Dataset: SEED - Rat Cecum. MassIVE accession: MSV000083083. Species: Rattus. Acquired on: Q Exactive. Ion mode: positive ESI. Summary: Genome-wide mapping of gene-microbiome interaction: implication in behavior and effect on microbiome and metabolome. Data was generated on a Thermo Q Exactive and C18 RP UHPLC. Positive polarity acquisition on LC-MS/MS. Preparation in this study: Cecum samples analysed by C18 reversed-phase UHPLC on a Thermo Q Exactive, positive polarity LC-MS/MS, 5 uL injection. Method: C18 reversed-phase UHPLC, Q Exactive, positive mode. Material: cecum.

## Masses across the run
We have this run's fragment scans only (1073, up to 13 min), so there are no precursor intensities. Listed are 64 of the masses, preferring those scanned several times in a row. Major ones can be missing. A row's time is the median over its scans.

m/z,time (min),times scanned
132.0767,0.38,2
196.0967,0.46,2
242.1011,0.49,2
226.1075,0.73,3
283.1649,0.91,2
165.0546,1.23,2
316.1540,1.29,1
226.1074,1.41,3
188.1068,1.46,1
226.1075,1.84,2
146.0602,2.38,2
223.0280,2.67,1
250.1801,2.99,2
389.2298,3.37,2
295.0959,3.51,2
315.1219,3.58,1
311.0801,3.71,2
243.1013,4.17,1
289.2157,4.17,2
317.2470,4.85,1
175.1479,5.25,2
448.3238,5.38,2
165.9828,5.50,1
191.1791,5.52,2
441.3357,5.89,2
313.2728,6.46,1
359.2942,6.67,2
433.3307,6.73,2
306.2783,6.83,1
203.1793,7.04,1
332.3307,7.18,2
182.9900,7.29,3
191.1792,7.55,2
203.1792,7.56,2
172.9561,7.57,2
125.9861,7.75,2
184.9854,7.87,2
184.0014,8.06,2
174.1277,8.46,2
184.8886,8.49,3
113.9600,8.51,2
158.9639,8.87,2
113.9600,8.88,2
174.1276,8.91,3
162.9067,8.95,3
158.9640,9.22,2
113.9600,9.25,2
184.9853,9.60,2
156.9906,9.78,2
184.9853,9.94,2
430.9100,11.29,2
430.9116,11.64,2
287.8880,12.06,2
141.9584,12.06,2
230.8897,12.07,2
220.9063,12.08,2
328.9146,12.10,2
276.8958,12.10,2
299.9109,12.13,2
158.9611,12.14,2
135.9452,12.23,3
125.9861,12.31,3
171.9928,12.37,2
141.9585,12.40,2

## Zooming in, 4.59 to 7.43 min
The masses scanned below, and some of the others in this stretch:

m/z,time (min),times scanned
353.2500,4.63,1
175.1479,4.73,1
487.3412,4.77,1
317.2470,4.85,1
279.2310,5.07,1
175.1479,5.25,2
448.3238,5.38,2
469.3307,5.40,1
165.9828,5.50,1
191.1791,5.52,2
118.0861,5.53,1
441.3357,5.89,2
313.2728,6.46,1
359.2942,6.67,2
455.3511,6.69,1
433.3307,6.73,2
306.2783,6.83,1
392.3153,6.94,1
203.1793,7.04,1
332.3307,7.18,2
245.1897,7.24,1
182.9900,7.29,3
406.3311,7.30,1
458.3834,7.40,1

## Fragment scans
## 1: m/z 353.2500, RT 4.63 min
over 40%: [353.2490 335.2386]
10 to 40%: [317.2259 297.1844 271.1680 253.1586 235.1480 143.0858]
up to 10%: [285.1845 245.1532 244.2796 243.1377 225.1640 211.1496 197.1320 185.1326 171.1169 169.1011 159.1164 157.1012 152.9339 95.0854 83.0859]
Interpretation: Tentative composition C24H33O2+. (p = 0.80).
Annotated peaks: 83.0859: C6H11+ | 95.0854: C7H11+ | 143.0858: C11H11+ | 157.1012: C12H13+ | 159.1164: C12H15+ | 169.1011: C13H13+ | 171.1169: C13H15+ | 185.1326: C14H17+ | 197.1320: C15H17+ | 225.1640: C17H21+ | 235.1480: C18H19+ | 243.1377: C16H19O2+ | 245.1532: C16H21O2+ | 253.1586: C18H21O+ | 285.1845: C19H25O2+ | 297.1844: C20H25O2+ | 317.2259: C24H29+ | 353.2490: precursor

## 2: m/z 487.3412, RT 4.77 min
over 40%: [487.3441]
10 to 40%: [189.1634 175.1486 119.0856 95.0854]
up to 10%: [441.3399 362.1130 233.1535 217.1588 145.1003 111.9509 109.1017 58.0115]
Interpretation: Ion formula C30H47O5+; adduct and structure open. (p = 0.99). Class: Prenol lipids.
Annotated peaks: 95.0854: C7H11+ | 109.1017: C8H13+ | 119.0856: C9H11+ | 145.1003: C11H13+ | 175.1486: C13H19+ | 189.1634: C14H21+ | 217.1588: C15H21O+ | 233.1535: C15H21O2+ | 487.3441: precursor

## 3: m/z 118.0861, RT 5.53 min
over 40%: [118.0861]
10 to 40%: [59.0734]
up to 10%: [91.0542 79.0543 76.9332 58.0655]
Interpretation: Ion formula C5H12NO2+; adduct and structure open. (p = 1.00). Class: Carboxylic acids and derivatives.
Annotated peaks: 58.0655: C3H8N+ | 118.0861: precursor

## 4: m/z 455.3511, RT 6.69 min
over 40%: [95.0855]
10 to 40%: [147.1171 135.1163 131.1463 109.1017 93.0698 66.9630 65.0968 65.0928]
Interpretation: Ion formula C30H47O3+; adduct and structure open. (p = 0.99).
Annotated peaks: 93.0698: C7H9+ | 95.0855: C7H11+ | 109.1017: C8H13+ | 135.1163: C10H15+ | 147.1171: C11H15+

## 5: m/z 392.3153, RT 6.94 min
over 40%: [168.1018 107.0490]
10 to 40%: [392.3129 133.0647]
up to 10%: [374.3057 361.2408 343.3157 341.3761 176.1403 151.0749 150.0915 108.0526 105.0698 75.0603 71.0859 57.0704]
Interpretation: Ion C24H42NO3+, likely [M+H]+ of C24H41NO3; structure open. (p = 0.99). Class: Benzene and substituted derivatives.
Annotated peaks: 107.0490: C7H7O+ | 133.0647: C9H9O+ | 150.0915: C9H12NO+ | 168.1018: C9H14NO2+ | 374.3057: C24H40NO2+ | 392.3129: precursor
Structure candidates for C24H41NO3 [M+H]+, most likely first: CCCCCCCCCCCCCCC(=O)NC(CO)Cc1ccc(O)cc1 (in silico) (16%) | none of these (84%)

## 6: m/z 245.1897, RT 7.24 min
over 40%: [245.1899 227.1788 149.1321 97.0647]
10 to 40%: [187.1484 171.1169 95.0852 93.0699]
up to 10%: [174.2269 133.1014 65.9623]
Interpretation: Ion formula C17H25O+; adduct and structure open. (p = 1.00).
Annotated peaks: 93.0699: C7H9+ | 95.0852: C7H11+ | 97.0647: C6H9O+ | 133.1014: C10H13+ | 149.1321: C11H17+ | 171.1169: C13H15+ | 187.1484: C14H19+ | 227.1788: C17H23+ | 245.1899: precursor

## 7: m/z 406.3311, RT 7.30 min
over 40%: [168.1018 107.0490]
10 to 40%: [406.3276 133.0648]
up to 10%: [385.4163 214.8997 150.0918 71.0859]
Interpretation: Ion C25H44NO3+, likely [M+H]+ of C25H43NO3; structure open. (p = 1.00). Class: Benzene and substituted derivatives.
Annotated peaks: 107.0490: C7H7O+ | 133.0648: C9H9O+ | 168.1018: C9H14NO2+ | 406.3276: precursor
Structure candidates for C25H43NO3 [M+H]+, most likely first: CCCCCCCCCCCCCCCC(=O)NC(CO)Cc1ccc(O)cc1 (in silico) (17%) | none of these (83%)

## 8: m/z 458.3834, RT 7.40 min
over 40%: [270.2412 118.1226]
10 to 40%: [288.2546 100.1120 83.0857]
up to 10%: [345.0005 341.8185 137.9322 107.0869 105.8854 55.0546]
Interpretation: Tentative composition C26H52NO5+. Another ion of the same compound would help confirm this. (p = 0.79).
Annotated peaks: 55.0546: C4H7+ | 83.0857: C6H11+ | 100.1120: C6H14N+ | 118.1226: C6H16NO+

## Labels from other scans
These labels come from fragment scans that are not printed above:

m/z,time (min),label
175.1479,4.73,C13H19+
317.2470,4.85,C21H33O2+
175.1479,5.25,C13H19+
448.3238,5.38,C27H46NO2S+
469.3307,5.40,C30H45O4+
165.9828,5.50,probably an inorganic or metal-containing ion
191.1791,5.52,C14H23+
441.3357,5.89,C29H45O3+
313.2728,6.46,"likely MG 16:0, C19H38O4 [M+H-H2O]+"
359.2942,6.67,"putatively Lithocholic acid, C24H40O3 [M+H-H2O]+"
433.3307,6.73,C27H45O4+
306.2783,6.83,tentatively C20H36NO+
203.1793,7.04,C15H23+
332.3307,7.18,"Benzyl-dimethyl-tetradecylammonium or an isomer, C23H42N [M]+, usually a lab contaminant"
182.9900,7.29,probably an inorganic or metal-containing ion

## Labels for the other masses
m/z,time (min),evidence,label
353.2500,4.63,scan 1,tentatively C24H33O2+
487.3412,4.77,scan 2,C30H47O5+
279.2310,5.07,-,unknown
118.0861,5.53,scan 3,C5H12NO2+
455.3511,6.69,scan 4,C30H47O3+
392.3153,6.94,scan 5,probably C24H41NO3 [M+H]+
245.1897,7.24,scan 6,C17H25O+
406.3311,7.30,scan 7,probably C25H43NO3 [M+H]+
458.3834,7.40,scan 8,tentatively C26H52NO5+